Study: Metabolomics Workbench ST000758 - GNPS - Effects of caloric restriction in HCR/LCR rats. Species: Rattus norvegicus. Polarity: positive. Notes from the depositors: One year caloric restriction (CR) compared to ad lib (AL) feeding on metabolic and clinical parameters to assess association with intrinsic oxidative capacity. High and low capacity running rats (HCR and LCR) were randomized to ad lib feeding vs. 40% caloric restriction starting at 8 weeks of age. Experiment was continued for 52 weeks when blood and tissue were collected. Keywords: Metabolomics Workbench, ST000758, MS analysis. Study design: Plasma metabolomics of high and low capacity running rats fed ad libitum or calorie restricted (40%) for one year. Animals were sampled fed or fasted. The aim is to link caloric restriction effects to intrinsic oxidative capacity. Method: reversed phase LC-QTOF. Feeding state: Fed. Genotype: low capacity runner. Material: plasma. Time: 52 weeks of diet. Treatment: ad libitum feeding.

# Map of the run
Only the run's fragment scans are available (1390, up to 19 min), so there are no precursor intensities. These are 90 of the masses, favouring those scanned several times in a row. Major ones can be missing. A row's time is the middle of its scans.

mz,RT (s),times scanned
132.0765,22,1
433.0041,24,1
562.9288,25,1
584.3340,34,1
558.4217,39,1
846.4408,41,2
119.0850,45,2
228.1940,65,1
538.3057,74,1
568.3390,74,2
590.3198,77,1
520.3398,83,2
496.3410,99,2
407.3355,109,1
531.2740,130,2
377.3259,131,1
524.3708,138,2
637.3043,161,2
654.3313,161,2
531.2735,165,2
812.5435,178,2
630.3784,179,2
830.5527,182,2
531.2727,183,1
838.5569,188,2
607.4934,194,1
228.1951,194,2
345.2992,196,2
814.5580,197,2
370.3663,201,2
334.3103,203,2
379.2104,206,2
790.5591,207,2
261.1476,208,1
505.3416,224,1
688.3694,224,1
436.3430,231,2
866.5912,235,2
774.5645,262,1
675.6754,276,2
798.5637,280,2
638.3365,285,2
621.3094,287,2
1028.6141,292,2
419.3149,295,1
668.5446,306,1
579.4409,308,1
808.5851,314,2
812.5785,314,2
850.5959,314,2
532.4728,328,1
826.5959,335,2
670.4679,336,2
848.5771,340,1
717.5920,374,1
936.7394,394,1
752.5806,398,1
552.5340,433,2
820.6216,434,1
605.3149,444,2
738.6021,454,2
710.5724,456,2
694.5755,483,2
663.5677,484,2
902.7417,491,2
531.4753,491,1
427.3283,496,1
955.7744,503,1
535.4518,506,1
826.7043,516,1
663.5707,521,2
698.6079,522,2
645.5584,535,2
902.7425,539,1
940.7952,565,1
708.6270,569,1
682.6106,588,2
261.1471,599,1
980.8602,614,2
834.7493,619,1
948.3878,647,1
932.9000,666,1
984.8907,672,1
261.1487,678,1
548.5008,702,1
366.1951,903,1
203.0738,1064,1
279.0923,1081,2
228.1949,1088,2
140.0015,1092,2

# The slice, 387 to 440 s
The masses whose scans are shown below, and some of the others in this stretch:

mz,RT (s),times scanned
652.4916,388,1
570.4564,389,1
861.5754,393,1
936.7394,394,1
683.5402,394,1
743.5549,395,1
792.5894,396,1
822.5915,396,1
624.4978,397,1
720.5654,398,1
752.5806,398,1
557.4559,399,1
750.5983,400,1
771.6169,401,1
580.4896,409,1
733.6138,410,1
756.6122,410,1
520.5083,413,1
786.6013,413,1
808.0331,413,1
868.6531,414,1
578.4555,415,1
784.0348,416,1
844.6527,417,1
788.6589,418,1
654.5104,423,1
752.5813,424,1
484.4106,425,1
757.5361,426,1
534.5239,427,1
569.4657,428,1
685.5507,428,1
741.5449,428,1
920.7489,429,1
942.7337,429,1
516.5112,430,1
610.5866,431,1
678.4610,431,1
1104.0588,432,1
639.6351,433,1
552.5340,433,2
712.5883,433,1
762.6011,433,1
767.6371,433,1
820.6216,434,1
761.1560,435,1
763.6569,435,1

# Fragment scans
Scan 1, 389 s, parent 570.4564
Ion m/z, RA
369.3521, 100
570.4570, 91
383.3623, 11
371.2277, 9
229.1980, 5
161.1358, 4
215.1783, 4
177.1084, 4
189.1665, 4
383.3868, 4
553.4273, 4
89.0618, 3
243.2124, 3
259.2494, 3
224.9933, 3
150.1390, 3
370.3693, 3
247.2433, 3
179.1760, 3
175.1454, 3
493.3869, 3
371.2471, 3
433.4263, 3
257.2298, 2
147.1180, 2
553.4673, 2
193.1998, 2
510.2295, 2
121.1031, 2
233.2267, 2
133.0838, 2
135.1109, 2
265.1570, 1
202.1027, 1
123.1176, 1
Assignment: Ion formula probably C29H64NO9+. This spectrum alone may not be enough to confirm it.

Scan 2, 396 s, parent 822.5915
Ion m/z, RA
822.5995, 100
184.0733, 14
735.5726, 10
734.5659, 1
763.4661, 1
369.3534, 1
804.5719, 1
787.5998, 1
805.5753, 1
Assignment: C47H85NO8P+; most likely C47H84NO8P as [M+H]+. No structure assigned. Likely class: Glycerophospholipids.
Peaks:
- 822.5995 C47H85NO8P+ precursor
- 369.3534 C27H45+
- 184.0733 C5H15NO4P+

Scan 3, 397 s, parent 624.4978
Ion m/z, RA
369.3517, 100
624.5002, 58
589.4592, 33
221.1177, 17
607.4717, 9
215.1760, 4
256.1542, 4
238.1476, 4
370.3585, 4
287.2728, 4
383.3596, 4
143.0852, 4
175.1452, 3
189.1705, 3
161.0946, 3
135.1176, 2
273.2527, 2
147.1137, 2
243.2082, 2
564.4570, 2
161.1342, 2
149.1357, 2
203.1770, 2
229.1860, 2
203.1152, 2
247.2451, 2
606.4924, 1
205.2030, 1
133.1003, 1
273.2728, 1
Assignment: C40H66NO4+; most likely C40H62O4 as [M+NH4]+. No structure assigned. Likely class: Steroids and steroid derivatives.
Chance of each structure for C40H62O4 [M+NH4]+:
- CC(C)CCCC(C)C1CCC2C3CC=C4CC(OC(=O)CCCCOC(=O)C5CC6C=CC5C6)CCC4(C)C3CCC12C, p=0.11
- not listed, p=0.89
Peaks:
- 624.5002 C40H66NO4+ precursor
- 607.4717 C40H63O4+ (loss of NH3)
- 589.4592 C40H61O3+ (loss of H2O + NH3)
- 369.3517 C27H45+
- 221.1177 C13H17O3+

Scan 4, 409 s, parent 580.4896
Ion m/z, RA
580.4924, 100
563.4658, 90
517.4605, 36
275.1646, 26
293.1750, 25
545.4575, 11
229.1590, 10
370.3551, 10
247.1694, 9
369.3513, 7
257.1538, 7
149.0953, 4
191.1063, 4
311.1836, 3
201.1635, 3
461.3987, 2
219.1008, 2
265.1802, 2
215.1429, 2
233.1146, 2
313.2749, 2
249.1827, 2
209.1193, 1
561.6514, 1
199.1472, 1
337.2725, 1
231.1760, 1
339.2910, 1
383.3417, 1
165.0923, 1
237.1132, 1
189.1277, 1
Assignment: C35H66NO5+; most likely C35H62O5 as [M+NH4]+. No structure assigned.
Peaks:
- 580.4924 C35H66NO5+ precursor
- 563.4658 C35H63O5+ (loss of NH3)
- 545.4575 C35H61O4+ (loss of H2O + NH3)
- 517.4605 C34H61O3+ (loss of CH5NO2)
- 293.1750 C17H25O4+
- 275.1646 C17H23O3+
- 257.1538 C17H21O2+
- 247.1694 C16H23O2+
- 229.1590 C16H21O+
- 191.1063 C12H15O2+
- 149.0953 C10H13O+

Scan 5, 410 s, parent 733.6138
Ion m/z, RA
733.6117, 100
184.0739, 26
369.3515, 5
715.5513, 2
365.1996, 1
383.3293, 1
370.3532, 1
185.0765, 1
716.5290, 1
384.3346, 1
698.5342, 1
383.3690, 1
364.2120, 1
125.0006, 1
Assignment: Formula candidates: C41H86N2O6P+, score 0.13. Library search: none.

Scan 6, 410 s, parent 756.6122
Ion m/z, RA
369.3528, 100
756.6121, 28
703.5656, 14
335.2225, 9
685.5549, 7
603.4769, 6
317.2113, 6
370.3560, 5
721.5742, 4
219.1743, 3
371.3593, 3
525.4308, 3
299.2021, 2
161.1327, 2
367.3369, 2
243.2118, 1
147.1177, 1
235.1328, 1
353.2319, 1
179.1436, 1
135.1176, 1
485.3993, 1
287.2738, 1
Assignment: [M+NH4]+ of C47H78O6; best candidate, uncertain: CCCCCC(O)C=CC1C(O)CC(O)C1CC(=O)CCCCC(=O)OC1CCC2(C)C(=CCC3C2CCC2(C)C(C(C)CCCC(C)C)CCC32)C1. Likely class: Steroids and steroid derivatives.
Chance of each structure for C47H78O6 [M+NH4]+:
- CCCCCC(O)C=CC1C(O)CC(O)C1CC(=O)CCCCC(=O)OC1CCC2(C)C(=CCC3C2CCC2(C)C(C(C)CCCC(C)C)CCC32)C1, p=0.56
- CCCCCC(O)C=CC1OC(O)CC(O)C1CC=CCCCC(=O)OC1CCC2(C)C(=CCC3C2CCC2(C)C(C(C)CCCC(C)C)CCC32)C1, p=0.25
- not listed, p=0.19
Peaks:
- 756.6121 C47H82NO6+ precursor
- 721.5742 C47H77O5+ (loss of H2O + NH3)
- 703.5656 C47H75O4+ (loss of 2 H2O + NH3)
- 685.5549 C47H73O3+
- 369.3528 C27H45+
- 335.2225 C20H31O4+
- 317.2113 C20H29O3+

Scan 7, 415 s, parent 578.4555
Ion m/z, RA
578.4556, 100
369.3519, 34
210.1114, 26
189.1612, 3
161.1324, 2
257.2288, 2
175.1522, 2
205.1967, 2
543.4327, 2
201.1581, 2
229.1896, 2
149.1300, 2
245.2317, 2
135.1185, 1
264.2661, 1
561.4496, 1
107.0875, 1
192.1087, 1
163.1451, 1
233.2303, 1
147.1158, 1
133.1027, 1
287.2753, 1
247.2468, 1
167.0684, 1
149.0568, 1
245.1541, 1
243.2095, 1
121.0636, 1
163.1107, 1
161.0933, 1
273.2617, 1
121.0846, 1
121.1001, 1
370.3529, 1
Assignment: C38H60NO3+; most likely C38H59NO3 as [M+H]+. No structure assigned.
Peaks:
- 578.4556 C38H60NO3+ precursor
- 369.3519 C27H45+
- 257.2288 C19H29+
- 210.1114 C11H16NO3+
- 205.1967 C15H25+
- 161.1324 C12H17+
- 135.1185 C10H15+

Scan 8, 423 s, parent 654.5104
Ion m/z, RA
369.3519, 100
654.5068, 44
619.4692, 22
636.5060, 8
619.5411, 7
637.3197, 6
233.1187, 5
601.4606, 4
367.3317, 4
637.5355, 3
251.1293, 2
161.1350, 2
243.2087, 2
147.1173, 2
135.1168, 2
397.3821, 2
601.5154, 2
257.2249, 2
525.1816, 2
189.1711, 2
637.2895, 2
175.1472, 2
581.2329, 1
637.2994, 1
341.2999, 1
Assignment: Ion formula probably C39H69NNaO5+. This ion alone may not settle the call.
Peaks:
- 654.5068 C39H69NNaO5+ precursor
- 233.1187 C14H17O3+

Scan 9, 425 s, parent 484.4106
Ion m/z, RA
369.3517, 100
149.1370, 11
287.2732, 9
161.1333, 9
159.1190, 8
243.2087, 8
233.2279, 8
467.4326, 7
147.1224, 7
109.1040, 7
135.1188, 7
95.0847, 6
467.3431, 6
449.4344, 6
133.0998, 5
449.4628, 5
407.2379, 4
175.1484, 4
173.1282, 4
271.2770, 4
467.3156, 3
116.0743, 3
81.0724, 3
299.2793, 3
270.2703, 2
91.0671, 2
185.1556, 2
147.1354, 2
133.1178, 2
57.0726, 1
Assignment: Ion formula probably C32H54NO2+. This scan alone may not settle the call.
Peaks:
- 369.3517 C27H45+
- 287.2732 C21H35+
- 233.2279 C17H29+
- 161.1333 C12H17+
- 95.0847 C7H11+

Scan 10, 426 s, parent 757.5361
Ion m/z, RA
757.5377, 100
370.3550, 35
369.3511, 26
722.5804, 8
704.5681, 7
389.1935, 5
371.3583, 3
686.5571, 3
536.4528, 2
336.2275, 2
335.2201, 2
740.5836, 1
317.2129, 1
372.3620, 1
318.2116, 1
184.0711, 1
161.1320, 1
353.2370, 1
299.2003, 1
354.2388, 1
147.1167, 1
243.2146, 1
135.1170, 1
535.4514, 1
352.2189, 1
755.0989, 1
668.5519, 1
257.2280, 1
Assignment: C47H74NaO6+; most likely C47H74O6 as [M+Na]+. No structure assigned. This ion alone may not settle the call.

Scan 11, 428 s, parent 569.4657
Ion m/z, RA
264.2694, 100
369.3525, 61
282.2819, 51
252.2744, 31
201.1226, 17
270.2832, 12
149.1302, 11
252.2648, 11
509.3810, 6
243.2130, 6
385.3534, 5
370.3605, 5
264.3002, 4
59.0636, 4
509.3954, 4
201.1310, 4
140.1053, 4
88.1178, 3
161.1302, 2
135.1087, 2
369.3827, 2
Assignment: Formula candidates: C36H61N2O3+, score 0.21. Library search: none.

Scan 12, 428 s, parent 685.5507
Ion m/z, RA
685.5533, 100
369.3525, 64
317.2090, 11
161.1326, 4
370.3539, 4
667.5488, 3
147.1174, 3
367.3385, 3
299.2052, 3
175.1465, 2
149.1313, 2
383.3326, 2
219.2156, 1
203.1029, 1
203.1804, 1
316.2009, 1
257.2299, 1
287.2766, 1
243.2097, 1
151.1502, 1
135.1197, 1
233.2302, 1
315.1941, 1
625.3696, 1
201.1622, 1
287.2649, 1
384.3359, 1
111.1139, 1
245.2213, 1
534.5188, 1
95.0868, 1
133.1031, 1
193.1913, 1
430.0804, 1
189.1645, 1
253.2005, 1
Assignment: Ion formula probably C47H73O3+.
Chance of each structure:
- CCCCCC(O)C=CC1C(=O)C=CC1CC=CCCCC(=O)OC1CCC2(C)C(=CCC3C2CCC2(C)C(C(C)CCCC(C)C)CCC32)C1 as [M+H-H2O]+, p=0.12
- CCCCCC=CC=C1C(=O)C=CC1CC=CCCCC(=O)OC1CCC2(C)C(=CCC3C2CCC2(C)C(C(C)CCCC(C)C)CCC32)C1 as [M+H]+ (in silico), p=0.05
- CCCCCC(O)C=CC1C(O)CC(=O)C1CC=CCCCC(=O)OC1CCC2(C)C(=CCC3C2CCC2(C)C(C(C)CCCC(C)C)CCC32)C1 as [M+H-2H2O]+, p=0.05
- not listed, p=0.78
Peaks:
- 685.5533 C47H73O3+ precursor
- 667.5488 C47H71O2+ (loss of H2O)
- 369.3525 C27H45+
- 367.3385 C27H43+
- 161.1326 C12H17+
- 147.1174 C11H15+

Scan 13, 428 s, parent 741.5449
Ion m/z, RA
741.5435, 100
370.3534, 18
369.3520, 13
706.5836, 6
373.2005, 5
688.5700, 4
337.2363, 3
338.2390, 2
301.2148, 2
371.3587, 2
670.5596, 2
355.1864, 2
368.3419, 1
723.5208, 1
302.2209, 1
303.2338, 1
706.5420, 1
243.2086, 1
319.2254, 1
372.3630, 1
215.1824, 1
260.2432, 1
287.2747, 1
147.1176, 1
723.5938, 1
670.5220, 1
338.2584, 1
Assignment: Ion formula probably C47H74NaO5+. This ion alone may not settle the call.

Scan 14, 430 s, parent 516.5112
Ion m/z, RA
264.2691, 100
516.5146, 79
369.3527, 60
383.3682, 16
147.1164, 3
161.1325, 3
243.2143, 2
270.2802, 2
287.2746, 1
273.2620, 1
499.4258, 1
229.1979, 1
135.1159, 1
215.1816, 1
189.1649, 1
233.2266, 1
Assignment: Ion formula probably C35H66NO+.
Peaks:
- 516.5146 C35H66NO+ precursor
- 264.2691 C18H34N+

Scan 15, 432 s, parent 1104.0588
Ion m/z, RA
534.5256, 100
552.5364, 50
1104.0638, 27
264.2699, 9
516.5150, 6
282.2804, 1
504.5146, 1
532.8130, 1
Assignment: Ion formula probably C70H139N2O6+. Much of the strong signal is not assigned to this ion.

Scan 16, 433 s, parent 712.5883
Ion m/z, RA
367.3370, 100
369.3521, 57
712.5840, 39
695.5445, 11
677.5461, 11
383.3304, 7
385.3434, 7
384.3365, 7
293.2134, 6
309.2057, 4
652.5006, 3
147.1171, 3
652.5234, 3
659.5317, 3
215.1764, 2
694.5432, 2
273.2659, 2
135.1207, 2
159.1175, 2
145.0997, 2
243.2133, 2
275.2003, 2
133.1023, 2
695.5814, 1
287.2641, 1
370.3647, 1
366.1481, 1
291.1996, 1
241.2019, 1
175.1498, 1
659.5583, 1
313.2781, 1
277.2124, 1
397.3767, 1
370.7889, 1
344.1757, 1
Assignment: Ion formula probably C45H78NO5+. This scan alone may not settle the call.
Chance of each structure for C45H74O5 [M+NH4]+:
- CCCCCC(O)C=CC1C(O)CC(O)C1CC=CCC(=O)OC1CCC2(C)C(=CCC3C2CCC2(C)C(C(C)CCCC(C)C)CCC32)C1, p=0.19
- not listed, p=0.81
Peaks:
- 712.5840 C45H78NO5+ precursor
- 677.5461 C45H73O4+ (loss of H2O + NH3)
- 383.3304 C27H43O+
- 369.3521 C27H45+
- 367.3370 C27H43+
- 293.2134 C18H29O3+

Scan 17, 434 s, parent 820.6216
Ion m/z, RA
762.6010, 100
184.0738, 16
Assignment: Ion formula probably C48H87NO7P+. This scan alone may not settle the call. Much of the strong signal is not assigned to this ion.

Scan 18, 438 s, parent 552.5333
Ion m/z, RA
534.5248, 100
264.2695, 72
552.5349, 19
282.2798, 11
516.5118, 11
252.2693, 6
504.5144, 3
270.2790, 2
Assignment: Level 3: Cer 18:1;O2/17:0 | C35H69NO3 | [M+H]+.
Peaks:
- 552.5349 C35H70NO3+ precursor
- 534.5248 C35H68NO2+ (loss of H2O)
- 516.5118 C35H66NO+ (loss of 2 H2O)
- 282.2798 C18H36NO+
- 264.2695 C18H34N+
- 252.2693 C17H34N+

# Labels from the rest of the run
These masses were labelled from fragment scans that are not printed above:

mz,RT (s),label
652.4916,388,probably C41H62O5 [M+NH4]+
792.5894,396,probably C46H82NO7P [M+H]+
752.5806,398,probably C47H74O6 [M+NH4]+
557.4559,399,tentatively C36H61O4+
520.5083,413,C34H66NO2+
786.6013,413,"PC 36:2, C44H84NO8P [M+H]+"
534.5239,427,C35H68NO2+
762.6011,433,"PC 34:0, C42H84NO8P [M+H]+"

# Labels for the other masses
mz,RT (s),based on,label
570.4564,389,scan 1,tentatively C29H64NO9+
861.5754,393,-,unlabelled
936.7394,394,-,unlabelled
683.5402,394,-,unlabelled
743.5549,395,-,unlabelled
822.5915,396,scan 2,probably C47H84NO8P [M+H]+
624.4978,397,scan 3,probably C40H62O4 [M+NH4]+
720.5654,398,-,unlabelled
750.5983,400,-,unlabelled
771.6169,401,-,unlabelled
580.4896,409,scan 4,probably C35H62O5 [M+NH4]+
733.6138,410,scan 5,unlabelled
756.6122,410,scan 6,"tentatively CCCCCC(O)C=CC1C(O)CC(O)C1CC(=O)CCCCC(=O)OC1CCC2(C)C(=CCC3C2CCC2(C)C(C(C)CCCC(C)C)CCC32)C1, C47H78O6 [M+NH4]+"
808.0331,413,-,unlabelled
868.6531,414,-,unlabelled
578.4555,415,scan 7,probably C38H59NO3 [M+H]+
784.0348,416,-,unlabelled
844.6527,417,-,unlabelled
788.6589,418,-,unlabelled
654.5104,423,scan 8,tentatively C39H69NNaO5+
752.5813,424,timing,probably [M+NH4]+ of the molecule that gives 757.5361 (C47H74O6)
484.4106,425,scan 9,tentatively C32H54NO2+
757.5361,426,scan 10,probably C47H74O6 [M+Na]+
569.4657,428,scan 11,unlabelled
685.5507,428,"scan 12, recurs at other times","tentatively C47H73O3+ (perhaps background, or a peak's tail)"
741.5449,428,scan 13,tentatively C47H74NaO5+
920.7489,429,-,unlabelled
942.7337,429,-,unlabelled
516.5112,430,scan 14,tentatively C35H66NO+
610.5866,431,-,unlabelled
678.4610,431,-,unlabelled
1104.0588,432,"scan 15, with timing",probably [2M+H]+ of the molecule that gives 552.5340 (Cer 18:1;O2/17:0)
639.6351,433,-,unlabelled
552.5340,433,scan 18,"Cer 18:1;O2/17:0, C35H69NO3 [M+H]+"
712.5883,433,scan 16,tentatively C45H78NO5+
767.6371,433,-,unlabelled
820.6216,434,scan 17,tentatively C48H87NO7P+ (the spectrum may be mixed)
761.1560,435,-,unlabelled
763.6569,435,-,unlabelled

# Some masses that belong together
- At 426 s, 2 masses probably come from one molecule, C47H74O6: 757.5361 [M+Na]+ and 752.5813 [M+NH4]+.
- At 433 s, 2 masses probably come from one molecule, Cer 18:1;O2/17:0 (C35H69NO3): 552.5340 [M+H]+ and 1104.0588 [2M+H]+.